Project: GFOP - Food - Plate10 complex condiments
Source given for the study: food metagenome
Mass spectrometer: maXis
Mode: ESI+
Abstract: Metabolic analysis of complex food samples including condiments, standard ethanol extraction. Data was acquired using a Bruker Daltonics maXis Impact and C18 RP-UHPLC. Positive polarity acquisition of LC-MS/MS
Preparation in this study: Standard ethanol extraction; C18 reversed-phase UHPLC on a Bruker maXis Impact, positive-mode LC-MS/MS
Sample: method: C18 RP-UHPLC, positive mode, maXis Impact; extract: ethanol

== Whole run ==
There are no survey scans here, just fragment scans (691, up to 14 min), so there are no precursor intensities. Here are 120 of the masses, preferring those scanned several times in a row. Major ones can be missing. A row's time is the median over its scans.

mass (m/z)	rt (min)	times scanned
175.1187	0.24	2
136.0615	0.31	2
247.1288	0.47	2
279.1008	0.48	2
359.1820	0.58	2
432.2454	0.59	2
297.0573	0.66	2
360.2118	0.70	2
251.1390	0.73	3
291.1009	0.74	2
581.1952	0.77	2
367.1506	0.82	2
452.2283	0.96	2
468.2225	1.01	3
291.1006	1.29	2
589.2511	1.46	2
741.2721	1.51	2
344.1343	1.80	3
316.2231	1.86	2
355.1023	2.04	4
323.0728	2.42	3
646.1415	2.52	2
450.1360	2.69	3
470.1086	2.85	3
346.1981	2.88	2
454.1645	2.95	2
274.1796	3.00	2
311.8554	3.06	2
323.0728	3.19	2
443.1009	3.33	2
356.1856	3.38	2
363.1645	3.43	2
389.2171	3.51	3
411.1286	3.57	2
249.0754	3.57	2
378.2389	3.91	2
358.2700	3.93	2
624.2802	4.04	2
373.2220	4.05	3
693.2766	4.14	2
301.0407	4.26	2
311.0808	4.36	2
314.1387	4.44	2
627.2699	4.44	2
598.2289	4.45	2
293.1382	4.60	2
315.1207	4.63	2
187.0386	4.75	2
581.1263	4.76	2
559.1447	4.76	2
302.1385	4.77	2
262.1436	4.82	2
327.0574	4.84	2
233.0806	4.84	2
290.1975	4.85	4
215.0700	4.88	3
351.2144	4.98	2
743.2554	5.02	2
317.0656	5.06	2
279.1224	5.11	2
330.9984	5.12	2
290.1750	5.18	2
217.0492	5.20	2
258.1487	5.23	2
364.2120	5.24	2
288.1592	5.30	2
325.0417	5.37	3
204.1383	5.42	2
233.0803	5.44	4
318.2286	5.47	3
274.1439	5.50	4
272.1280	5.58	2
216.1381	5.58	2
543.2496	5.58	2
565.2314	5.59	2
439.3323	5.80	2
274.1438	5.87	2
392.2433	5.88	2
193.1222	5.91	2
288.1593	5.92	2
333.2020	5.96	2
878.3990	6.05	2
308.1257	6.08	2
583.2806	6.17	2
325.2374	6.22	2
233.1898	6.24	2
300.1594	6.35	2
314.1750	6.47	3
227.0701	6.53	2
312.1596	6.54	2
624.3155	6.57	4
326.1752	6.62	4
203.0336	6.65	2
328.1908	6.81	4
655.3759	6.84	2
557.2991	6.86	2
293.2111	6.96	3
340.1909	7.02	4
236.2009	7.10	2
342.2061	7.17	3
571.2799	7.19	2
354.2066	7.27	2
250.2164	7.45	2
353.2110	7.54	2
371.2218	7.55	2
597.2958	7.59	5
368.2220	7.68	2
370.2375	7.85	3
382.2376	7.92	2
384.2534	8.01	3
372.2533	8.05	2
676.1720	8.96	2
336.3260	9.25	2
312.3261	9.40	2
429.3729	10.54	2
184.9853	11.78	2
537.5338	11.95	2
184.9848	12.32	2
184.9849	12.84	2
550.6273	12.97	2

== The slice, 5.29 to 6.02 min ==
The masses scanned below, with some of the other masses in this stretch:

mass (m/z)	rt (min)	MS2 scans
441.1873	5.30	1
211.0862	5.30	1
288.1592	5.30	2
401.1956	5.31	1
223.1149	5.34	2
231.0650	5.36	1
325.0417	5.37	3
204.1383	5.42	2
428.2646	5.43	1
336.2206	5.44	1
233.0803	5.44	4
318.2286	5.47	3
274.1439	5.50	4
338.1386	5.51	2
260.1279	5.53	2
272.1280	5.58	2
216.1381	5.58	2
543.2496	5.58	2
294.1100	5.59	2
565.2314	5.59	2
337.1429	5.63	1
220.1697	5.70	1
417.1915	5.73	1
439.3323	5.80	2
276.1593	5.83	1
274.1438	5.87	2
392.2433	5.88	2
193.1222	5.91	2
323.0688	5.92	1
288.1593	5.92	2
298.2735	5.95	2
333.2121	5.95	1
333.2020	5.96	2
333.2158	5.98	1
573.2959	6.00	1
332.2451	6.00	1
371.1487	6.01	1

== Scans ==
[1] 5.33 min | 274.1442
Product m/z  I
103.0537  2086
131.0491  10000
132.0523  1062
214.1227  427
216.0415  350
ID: Ion formula C16H20NO3+; adduct and structure open. Confidence 1.00.
Annotated peaks:
214.1227 C14H16NO+ loss of C2H4O2
131.0491 C9H7O+
103.0537 C8H7+

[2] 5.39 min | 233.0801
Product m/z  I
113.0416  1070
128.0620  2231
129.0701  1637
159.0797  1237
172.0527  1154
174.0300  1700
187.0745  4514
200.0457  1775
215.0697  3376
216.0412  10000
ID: Likely formula C13H12O4 ([M+H]+, ion C13H13O4+). Confidence 0.86.
Annotated peaks:
215.0697 C13H11O3+ loss of H2O
200.0457 C12H8O3+•
187.0745 C12H11O2+ loss of CH2O2
174.0300 C10H6O3+•
159.0797 C11H11O+ loss of C2H2O3
129.0701 C10H9+
128.0620 C10H8+•

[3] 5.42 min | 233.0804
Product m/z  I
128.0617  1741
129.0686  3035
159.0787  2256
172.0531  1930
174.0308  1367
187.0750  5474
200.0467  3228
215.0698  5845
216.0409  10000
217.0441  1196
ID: Likely formula C13H12O4 ([M+H]+, ion C13H13O4+). Confidence 0.86.
Annotated peaks:
215.0698 C13H11O3+ loss of H2O
200.0467 C12H8O3+•
187.0750 C12H11O2+ loss of CH2O2
174.0308 C10H6O3+•
128.0617 C10H8+•

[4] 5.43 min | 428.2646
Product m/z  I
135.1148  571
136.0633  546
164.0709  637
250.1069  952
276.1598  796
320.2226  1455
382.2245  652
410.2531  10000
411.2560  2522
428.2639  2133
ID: Ion formula probably C22H38NO7+. Confidence 0.79.
Annotated peaks:
428.2639 C22H38NO7+ (precursor)
410.2531 C22H36NO6+ loss of H2O
164.0709 C9H10NO2+

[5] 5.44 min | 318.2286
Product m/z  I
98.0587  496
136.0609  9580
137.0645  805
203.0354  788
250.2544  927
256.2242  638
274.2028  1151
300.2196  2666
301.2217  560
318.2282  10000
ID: Unassigned.

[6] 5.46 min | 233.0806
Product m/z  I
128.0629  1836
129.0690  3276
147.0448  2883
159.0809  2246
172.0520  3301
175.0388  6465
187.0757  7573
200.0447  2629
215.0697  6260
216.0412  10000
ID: Likely formula C13H12O4 ([M+H]+, ion C13H13O4+). Confidence 0.83.
Annotated peaks:
215.0697 C13H11O3+ loss of H2O
187.0757 C12H11O2+ loss of CH2O2
175.0388 C10H7O3+ loss of C3H6O
172.0520 C11H8O2+•
159.0809 C11H11O+ loss of C2H2O3
129.0690 C10H9+

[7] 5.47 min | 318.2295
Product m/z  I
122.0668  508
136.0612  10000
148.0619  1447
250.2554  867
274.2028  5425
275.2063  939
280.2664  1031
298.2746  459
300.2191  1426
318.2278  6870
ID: Neutral losses: H2O to 300.2191. By mass alone: 136.0612 C5H6N5+. Possible markers: 136.0612 (protonated adenine).

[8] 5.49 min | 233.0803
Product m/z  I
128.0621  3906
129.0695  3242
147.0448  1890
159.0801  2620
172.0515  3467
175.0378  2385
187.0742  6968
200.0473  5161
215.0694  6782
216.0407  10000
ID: Likely formula C13H12O4 ([M+H]+, ion C13H13O4+). Confidence 0.85.
Annotated peaks:
215.0694 C13H11O3+ loss of H2O
200.0473 C12H8O3+•
187.0742 C12H11O2+ loss of CH2O2
175.0378 C10H7O3+ loss of C3H6O
172.0515 C11H8O2+•
159.0801 C11H11O+ loss of C2H2O3
129.0695 C10H9+
128.0621 C10H8+•

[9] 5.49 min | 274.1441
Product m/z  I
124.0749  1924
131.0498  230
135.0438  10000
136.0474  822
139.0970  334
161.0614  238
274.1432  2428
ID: [M+H]+ of C16H19NO3, probably Piperamide-C5:1, O=C(C=CCCc1ccc2c(c1)OCO2)N1CCCC1. Confidence 0.71. Class: Benzodioxoles.
Structure candidates for C16H19NO3 [M+H]+, most likely first:
Piperamide-C5:1, O=C(C=CCCc1ccc2c(c1)OCO2)N1CCCC1: 71%
not listed: 29%
Annotated peaks:
274.1432 C16H20NO3+ (precursor)
135.0438 C8H7O2+ methylenedioxybenzyl or methoxybenzoyl
124.0749 C7H10NO+ (*C=CC(=O)N1CCCC1)

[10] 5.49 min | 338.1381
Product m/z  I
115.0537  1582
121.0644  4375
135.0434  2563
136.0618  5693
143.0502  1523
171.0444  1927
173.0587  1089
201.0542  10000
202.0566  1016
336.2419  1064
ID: By mass alone: 136.0618 C5H6N5+, 121.0644 C8H9O+, 115.0537 C9H7+. Possible markers: 136.0618 (protonated adenine).

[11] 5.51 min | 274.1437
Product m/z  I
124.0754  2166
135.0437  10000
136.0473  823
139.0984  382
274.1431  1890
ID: [M+H]+ of C16H19NO3, probably Piperamide-C5:1, O=C(C=CCCc1ccc2c(c1)OCO2)N1CCCC1. Confidence 0.71. Class: Benzodioxoles.
Structure candidates for C16H19NO3 [M+H]+, most likely first:
Piperamide-C5:1, O=C(C=CCCc1ccc2c(c1)OCO2)N1CCCC1: 71%
not listed: 29%
Annotated peaks:
274.1431 C16H20NO3+ (precursor)
135.0437 C8H7O2+ methylenedioxybenzyl or methoxybenzoyl
124.0754 C7H10NO+ (*C=CC(=O)N1CCCC1)

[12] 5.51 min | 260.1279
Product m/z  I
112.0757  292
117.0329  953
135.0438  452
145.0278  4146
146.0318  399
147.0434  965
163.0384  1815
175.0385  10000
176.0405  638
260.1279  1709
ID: Putatively Ilepcimide (C15H17NO3, [M+H]+): C1CCCN(C(=O)C=Cc2ccc3c(c2)OCO3)C1 Isomers are not excluded. Compound class: Phenylpropanoids and polyketides / Cinnamic acids and derivatives.
Annotated peaks:
260.1279 C15H18NO3+ (precursor)
175.0385 C10H7O3+ (*C(=O)C=Cc1ccc2c(c1)OCO2)
163.0384 C9H7O3+ caffeoyl acylium
147.0434 C9H7O2+ coumaroyl acylium
145.0278 C9H5O2+
135.0438 C8H7O2+
117.0329 C8H5O+
112.0757 C6H10NO+ (*C(=O)N1CCCCC1)

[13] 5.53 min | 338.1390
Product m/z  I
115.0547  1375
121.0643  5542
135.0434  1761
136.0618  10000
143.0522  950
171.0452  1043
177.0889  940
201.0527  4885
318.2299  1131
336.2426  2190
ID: Ion formula C20H20NO4+; adduct and structure open. This scan alone may not settle the call.

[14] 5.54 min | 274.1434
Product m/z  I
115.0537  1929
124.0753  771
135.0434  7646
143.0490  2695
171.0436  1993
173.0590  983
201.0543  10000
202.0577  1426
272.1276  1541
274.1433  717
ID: Level 2: Piperlonguminine | C16H19NO3 | [M+H]+ | CC(C)CNC(=O)C=CC=Cc1ccc2c(c1)OCO2. (Organoheterocyclic compounds > Benzodioxoles).
Annotated peaks:
274.1433 C16H20NO3+ (precursor)
201.0543 C12H9O3+ (*C(=O)C=CC=Cc1ccc2c(c1)OCO2)
173.0590 C11H9O2+ (*C=CC=Cc1ccc2c(c1)OCO2)
171.0436 C11H7O2+
143.0490 C10H7O+
135.0434 C8H7O2+
115.0537 C9H7+

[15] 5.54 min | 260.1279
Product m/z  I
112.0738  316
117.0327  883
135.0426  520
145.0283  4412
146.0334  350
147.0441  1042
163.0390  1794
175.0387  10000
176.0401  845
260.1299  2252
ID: Level 2: Ilepcimide | C15H17NO3 | [M+H]+ | O=C(C=Cc1ccc2c(c1)OCO2)N1CCCCC1. Compound class: Phenylpropanoids and polyketides > Cinnamic acids and derivatives.
Annotated peaks:
260.1299 C15H18NO3+ (precursor)
175.0387 C10H7O3+ (*C(=O)C=Cc1ccc2c(c1)OCO2)
163.0390 C9H7O3+ caffeoyl acylium
147.0441 C9H7O2+ coumaroyl acylium
145.0283 C9H5O2+
117.0327 C8H5O+

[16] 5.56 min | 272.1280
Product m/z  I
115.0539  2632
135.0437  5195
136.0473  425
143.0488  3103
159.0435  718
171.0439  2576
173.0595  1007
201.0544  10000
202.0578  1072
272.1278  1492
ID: Putatively Piperyline (C16H17NO3, [M+H]+): O=C(C=CC=Cc1ccc2c(c1)OCO2)N1CCCC1. Class: Organoheterocyclic compounds / Benzodioxoles.
Annotated peaks:
272.1278 C16H18NO3+ (precursor)
201.0544 C12H9O3+ (*C(=O)C=CC=Cc1ccc2c(c1)OCO2)
173.0595 C11H9O2+ (*C=CC=Cc1ccc2c(c1)OCO2)
171.0439 C11H7O2+
159.0435 C10H7O2+
143.0488 C10H7O+
135.0437 C8H7O2+
115.0539 C9H7+

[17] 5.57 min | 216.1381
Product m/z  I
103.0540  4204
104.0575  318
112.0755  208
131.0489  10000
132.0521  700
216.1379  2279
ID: Ion formula C14H18NO+; adduct and structure open. Confidence 1.00. Class: Cinnamic acids and derivatives.
Annotated peaks:
216.1379 C14H18NO+ (precursor)
131.0489 C9H7O+ loss of C5H11N
103.0540 C8H7+

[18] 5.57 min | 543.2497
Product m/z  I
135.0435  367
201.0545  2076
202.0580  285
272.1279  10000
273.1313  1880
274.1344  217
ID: Elutes with scan 16, and the two masses fit one molecule, C16H17NO3, as [M+H]+ there and [2M+H]+ here. The ion is then C32H35N2O6+.
Annotated peaks:
272.1279 C16H18NO3+
201.0545 C12H9O3+

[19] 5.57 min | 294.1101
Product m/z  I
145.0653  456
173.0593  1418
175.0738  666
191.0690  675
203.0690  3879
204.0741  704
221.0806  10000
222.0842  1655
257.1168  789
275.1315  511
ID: Comes out with scan 16, and together they fit one molecule, C16H17NO3, as [M+H]+ there and [M+Na]+ here. The ion is then C16H17NNaO3+.
Annotated peaks:
257.1168 C16H17O3+ loss of NNa
221.0806 C13H12NNaO+•
203.0690 C12H11O3+ loss of C4H6NNa
191.0690 C11H11O3+
173.0593 C11H9O2+
145.0653 C10H9O+

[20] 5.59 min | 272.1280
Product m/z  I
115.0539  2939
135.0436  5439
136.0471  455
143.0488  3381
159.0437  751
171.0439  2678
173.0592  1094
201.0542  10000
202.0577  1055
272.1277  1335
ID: C16H17NO3, seen as [M+H]+. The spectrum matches Piperyline, O=C(C=CC=Cc1ccc2c(c1)OCO2)N1CCCC1 (MSI level 2). Compound class: Organoheterocyclic compounds / Benzodioxoles.
Annotated peaks:
272.1277 C16H18NO3+ (precursor)
201.0542 C12H9O3+ (*C(=O)C=CC=Cc1ccc2c(c1)OCO2)
173.0592 C11H9O2+ (*C=CC=Cc1ccc2c(c1)OCO2)
171.0439 C11H7O2+
159.0437 C10H7O2+
143.0488 C10H7O+
135.0436 C8H7O2+
115.0539 C9H7+

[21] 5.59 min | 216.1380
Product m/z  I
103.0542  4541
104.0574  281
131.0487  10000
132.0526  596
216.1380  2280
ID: Ion formula C14H18NO+; adduct and structure open. Confidence 1.00. Class: Cinnamic acids and derivatives.
Annotated peaks:
216.1380 C14H18NO+ (precursor)
131.0487 C9H7O+ loss of C5H11N
103.0542 C8H7+

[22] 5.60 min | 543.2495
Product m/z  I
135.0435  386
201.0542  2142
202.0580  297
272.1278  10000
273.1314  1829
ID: Appears at about the same time as scan 16, and the two masses fit one molecule, C16H17NO3, as [M+H]+ there and [2M+H]+ here. So this ion is probably C32H35N2O6+.
Annotated peaks:
272.1278 C16H18NO3+
201.0542 C12H9O3+

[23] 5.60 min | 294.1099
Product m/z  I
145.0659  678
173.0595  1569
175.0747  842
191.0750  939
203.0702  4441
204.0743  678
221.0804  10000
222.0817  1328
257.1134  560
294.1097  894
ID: Appears at about the same time as scan 16, and the two masses fit one molecule, C16H17NO3, as [M+H]+ there and [M+Na]+ here. So this ion is probably C16H17NNaO3+.
Annotated peaks:
294.1097 C16H17NNaO3+ (precursor)
221.0804 C13H12NNaO+•
203.0702 C12H11O3+ loss of C4H6NNa
175.0747 C11H11O2+
173.0595 C11H9O2+

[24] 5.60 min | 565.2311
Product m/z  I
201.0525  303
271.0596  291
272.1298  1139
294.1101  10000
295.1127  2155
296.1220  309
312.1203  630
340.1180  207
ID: Comes out with scan 16, and the two masses fit one molecule, C16H17NO3, as [M+H]+ there and [2M+Na]+ here. So this ion is probably C32H34N2NaO6+.
Annotated peaks:
312.1203 C16H19NNaO4+
294.1101 C16H17NNaO3+
272.1298 C19H16N2+•

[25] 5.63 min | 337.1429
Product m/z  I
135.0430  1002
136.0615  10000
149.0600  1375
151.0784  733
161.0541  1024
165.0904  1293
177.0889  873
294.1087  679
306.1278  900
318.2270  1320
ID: Ion formula probably C21H21O4+. This ion alone may not settle the call. Much of the strong signal is not assigned to this ion.

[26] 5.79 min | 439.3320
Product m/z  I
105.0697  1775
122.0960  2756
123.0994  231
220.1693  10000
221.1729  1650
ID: The ion at 220.1693 would be the monomer if this is a proton-bound dimer. Ranked ion formulas (unconfirmed): C28H43N2O2+, score 0.68. The first would be C28H42N2O2 as [M+H]+. Under C28H43N2O2+: assigned product ions: 220.1693 C14H22NO+, 122.0960 C8H12N+, 105.0697 C8H9+.

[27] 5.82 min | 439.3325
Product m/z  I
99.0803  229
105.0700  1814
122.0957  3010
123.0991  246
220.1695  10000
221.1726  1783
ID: The ion at 220.1695 would be the monomer if this is a proton-bound dimer. By mass alone: 122.0957 C8H12N+, 105.0700 C8H9+. Ranked ion formulas (unconfirmed): C28H43N2O2+, score 0.45.

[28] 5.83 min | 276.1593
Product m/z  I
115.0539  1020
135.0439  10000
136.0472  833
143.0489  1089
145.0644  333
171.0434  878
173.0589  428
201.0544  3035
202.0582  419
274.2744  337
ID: Ion formula C16H22NO3+; adduct and structure open. Confidence 1.00. Class: Benzodioxoles.
Annotated peaks:
173.0589 C11H9O2+
143.0489 C10H7O+
135.0439 C8H7O2+
115.0539 C9H7+

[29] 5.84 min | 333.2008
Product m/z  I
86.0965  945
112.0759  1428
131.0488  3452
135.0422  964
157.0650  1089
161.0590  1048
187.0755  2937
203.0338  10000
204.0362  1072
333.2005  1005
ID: By mass alone: 112.0759 C6H10NO+, 86.0965 C5H12N+.

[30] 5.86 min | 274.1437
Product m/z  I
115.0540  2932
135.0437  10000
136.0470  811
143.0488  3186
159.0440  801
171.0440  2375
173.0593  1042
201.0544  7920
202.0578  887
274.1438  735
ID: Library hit: Piperlonguminine; C16H19NO3; [M+H]+; CC(C)CNC(=O)C=CC=Cc1ccc2c(c1)OCO2. Belongs to Organoheterocyclic compounds / Benzodioxoles.
Annotated peaks:
274.1438 C16H20NO3+ (precursor)
201.0544 C12H9O3+ (*C(=O)C=CC=Cc1ccc2c(c1)OCO2)
173.0593 C11H9O2+ (*C=CC=Cc1ccc2c(c1)OCO2)
171.0440 C11H7O2+
159.0440 C10H7O2+
143.0488 C10H7O+
135.0437 C8H7O2+
115.0540 C9H7+

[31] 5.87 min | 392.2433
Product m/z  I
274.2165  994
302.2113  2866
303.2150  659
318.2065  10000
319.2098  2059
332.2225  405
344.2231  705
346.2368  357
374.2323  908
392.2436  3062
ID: Ion formula probably C22H34NO5+. Confidence 0.86.
Annotated peaks:
392.2436 C22H34NO5+ (precursor)
374.2323 C22H32NO4+ loss of H2O
332.2225 C20H30NO3+ loss of C2H4O2
318.2065 C19H28NO3+ loss of C3H6O2
302.2113 C19H28NO2+ loss of C3H6O3
274.2165 C18H28NO+

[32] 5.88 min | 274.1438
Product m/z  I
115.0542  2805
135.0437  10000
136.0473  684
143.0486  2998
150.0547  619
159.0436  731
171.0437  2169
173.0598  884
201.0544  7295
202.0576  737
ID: Putatively Piperlonguminine (C16H19NO3, [M+H]+): c12ccc(C=CC=CC(=O)NCC(C)C)cc1OCO2. (Benzodioxoles).
Annotated peaks:
201.0544 C12H9O3+ (*C(=O)C=CC=Cc1ccc2c(c1)OCO2)
173.0598 C11H9O2+ (*C=CC=Cc1ccc2c(c1)OCO2)
171.0437 C11H7O2+
159.0436 C10H7O2+
150.0547 C8H8NO2+
143.0486 C10H7O+
135.0437 C8H7O2+
115.0542 C9H7+

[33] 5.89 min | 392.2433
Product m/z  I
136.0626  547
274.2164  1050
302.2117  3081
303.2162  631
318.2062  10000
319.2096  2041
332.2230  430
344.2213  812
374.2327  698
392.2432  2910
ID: Ion formula probably C22H34NO5+. Confidence 0.86.
Annotated peaks:
392.2432 C22H34NO5+ (precursor)
374.2327 C22H32NO4+ loss of H2O
344.2213 C21H30NO3+ loss of CH4O2
318.2062 C19H28NO3+ loss of C3H6O2
302.2117 C19H28NO2+ loss of C3H6O3
274.2164 C18H28NO+

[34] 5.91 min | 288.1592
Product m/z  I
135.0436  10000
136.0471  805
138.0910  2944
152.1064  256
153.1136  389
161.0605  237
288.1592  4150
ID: [M+H]+, C17H21NO3, O=C(C=CCCc1ccc2c(c1)OCO2)N1CCCCC1, Piperanine [level 2]. Compound class: Benzodioxoles.
Annotated peaks:
288.1592 C17H22NO3+ (precursor)
152.1064 C9H14NO+ (*CC=CC(=O)N1CCCCC1)
138.0910 C8H12NO+ (*C=CC(=O)N1CCCCC1)
135.0436 C8H7O2+ methylenedioxybenzyl or methoxybenzoyl

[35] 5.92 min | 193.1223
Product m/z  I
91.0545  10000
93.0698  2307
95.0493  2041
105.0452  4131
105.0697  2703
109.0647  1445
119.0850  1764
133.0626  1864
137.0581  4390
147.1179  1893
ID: [M+H]+ of C12H16O2; best candidate, uncertain: Senkyunolide A, CCCCC1OC(=O)C2=C1CCC=C2. Confidence 0.57.
Structure candidates for C12H16O2 [M+H]+, most likely first:
Senkyunolide A, CCCCC1OC(=O)C2=C1CCC=C2: 57%
3-butan-2-yl-4,5-dihydro-3H-2-benzofuran-1-one, CCC(C)C1OC(=O)C2=C1CCC=C2: 5%
not listed: 38%
Annotated peaks:
119.0850 C9H11+ loss of C3H6O2
109.0647 C7H9O+ loss of C5H8O
105.0697 C8H9+ loss of C4H8O2
95.0493 C6H7O+ loss of C6H10O
93.0698 C7H9+
91.0545 C7H7+

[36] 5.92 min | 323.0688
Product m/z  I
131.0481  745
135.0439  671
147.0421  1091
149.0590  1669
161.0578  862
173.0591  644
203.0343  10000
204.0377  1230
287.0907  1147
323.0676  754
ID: [M+H]+ of C16H15ClO5; best candidate, uncertain: CC(C)(Cl)C(O)COc1c2ccoc2cc2oc(=O)ccc12. Confidence 0.53. Class: Coumarins and derivatives.
Structure candidates for C16H15ClO5 [M+H]+, most likely first:
CC(C)(Cl)C(O)COc1c2ccoc2cc2oc(=O)ccc12: 53%
CC(C)(Cl)C(O)COc1coc2cc3oc(=O)ccc3cc12 (in silico): 3%
not listed: 44%
Annotated peaks:
323.0676 C16H16ClO5+ (precursor)
287.0907 C16H15O5+ loss of HCl
203.0343 C11H7O4+
173.0591 C11H9O2+
149.0590 C9H9O2+
135.0439 C8H7O2+
131.0481 C9H7O+

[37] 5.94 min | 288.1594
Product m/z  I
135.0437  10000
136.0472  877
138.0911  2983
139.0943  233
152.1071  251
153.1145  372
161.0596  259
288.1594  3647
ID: Level 2: Piperanine | C17H21NO3 | [M+H]+ | O=C(C=CCCc1ccc2c(c1)OCO2)N1CCCCC1. Belongs to Organoheterocyclic compounds / Benzodioxoles.
Annotated peaks:
288.1594 C17H22NO3+ (precursor)
161.0596 C10H9O2+
152.1071 C9H14NO+ (*CC=CC(=O)N1CCCCC1)
138.0911 C8H12NO+ (*C=CC(=O)N1CCCCC1)
135.0437 C8H7O2+ methylenedioxybenzyl or methoxybenzoyl

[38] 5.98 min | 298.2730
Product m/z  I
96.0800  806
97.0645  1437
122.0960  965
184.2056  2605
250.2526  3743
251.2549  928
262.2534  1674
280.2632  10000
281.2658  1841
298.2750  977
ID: A weak lead: SPB 18:2;O2, C18H35NO2, [M+H]+. Confidence 0.59.
Annotated peaks:
298.2750 C18H36NO2+ (precursor)
280.2632 C18H34NO+ loss of H2O
250.2526 C17H32N+ loss of CH4O2
184.2056 C12H26N+
122.0960 C8H12N+
97.0645 C6H9O+
96.0800 C6H10N+

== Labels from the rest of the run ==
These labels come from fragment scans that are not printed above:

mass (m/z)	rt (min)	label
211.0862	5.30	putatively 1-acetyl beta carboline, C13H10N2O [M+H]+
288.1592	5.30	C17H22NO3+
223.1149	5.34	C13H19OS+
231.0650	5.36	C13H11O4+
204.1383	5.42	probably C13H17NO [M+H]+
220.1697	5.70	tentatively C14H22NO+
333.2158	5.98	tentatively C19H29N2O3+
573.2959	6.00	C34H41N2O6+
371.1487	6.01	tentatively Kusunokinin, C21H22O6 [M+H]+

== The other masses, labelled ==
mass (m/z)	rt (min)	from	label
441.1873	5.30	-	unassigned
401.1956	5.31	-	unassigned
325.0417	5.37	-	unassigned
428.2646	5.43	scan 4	tentatively C22H38NO7+
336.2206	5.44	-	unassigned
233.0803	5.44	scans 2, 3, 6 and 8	probably C13H12O4 [M+H]+
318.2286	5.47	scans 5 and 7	unassigned
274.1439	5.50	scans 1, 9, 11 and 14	likely Piperamide-C5:1, C16H19NO3 [M+H]+
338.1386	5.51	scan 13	probably C20H20NO4+
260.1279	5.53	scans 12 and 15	putatively Ilepcimide, C15H17NO3 [M+H]+
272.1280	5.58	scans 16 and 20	putatively Piperyline, C16H17NO3 [M+H]+
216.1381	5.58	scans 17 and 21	C14H18NO+
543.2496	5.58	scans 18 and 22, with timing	probably [2M+H]+ of the molecule that gives 272.1280 (putatively Piperyline)
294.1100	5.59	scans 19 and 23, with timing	probably [M+Na]+ of the molecule that gives 272.1280 (putatively Piperyline)
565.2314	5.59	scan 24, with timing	probably [2M+Na]+ of the molecule that gives 272.1280 (putatively Piperyline)
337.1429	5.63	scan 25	tentatively C21H21O4+ (the spectrum may be mixed)
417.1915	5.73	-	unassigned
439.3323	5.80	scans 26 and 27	unassigned
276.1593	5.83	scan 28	C16H22NO3+
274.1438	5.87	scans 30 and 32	putatively Piperlonguminine, C16H19NO3 [M+H]+
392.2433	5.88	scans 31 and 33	tentatively C22H34NO5+
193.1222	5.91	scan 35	tentatively Senkyunolide A, C12H16O2 [M+H]+
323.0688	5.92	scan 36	tentatively CC(C)(Cl)C(O)COc1c2ccoc2cc2oc(=O)ccc12, C16H15ClO5 [M+H]+
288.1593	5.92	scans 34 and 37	putatively Piperanine, C17H21NO3 [M+H]+
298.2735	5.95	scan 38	tentatively SPB 18:2;O2, C18H35NO2 [M+H]+
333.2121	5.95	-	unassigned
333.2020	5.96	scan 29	unassigned
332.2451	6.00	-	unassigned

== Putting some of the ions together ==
- At 5.58 min, 4 masses probably come from one molecule, putatively Piperyline (C16H17NO3): 272.1280 [M+H]+, 294.1100 [M+Na]+, 543.2496 [2M+H]+ and 565.2314 [2M+Na]+.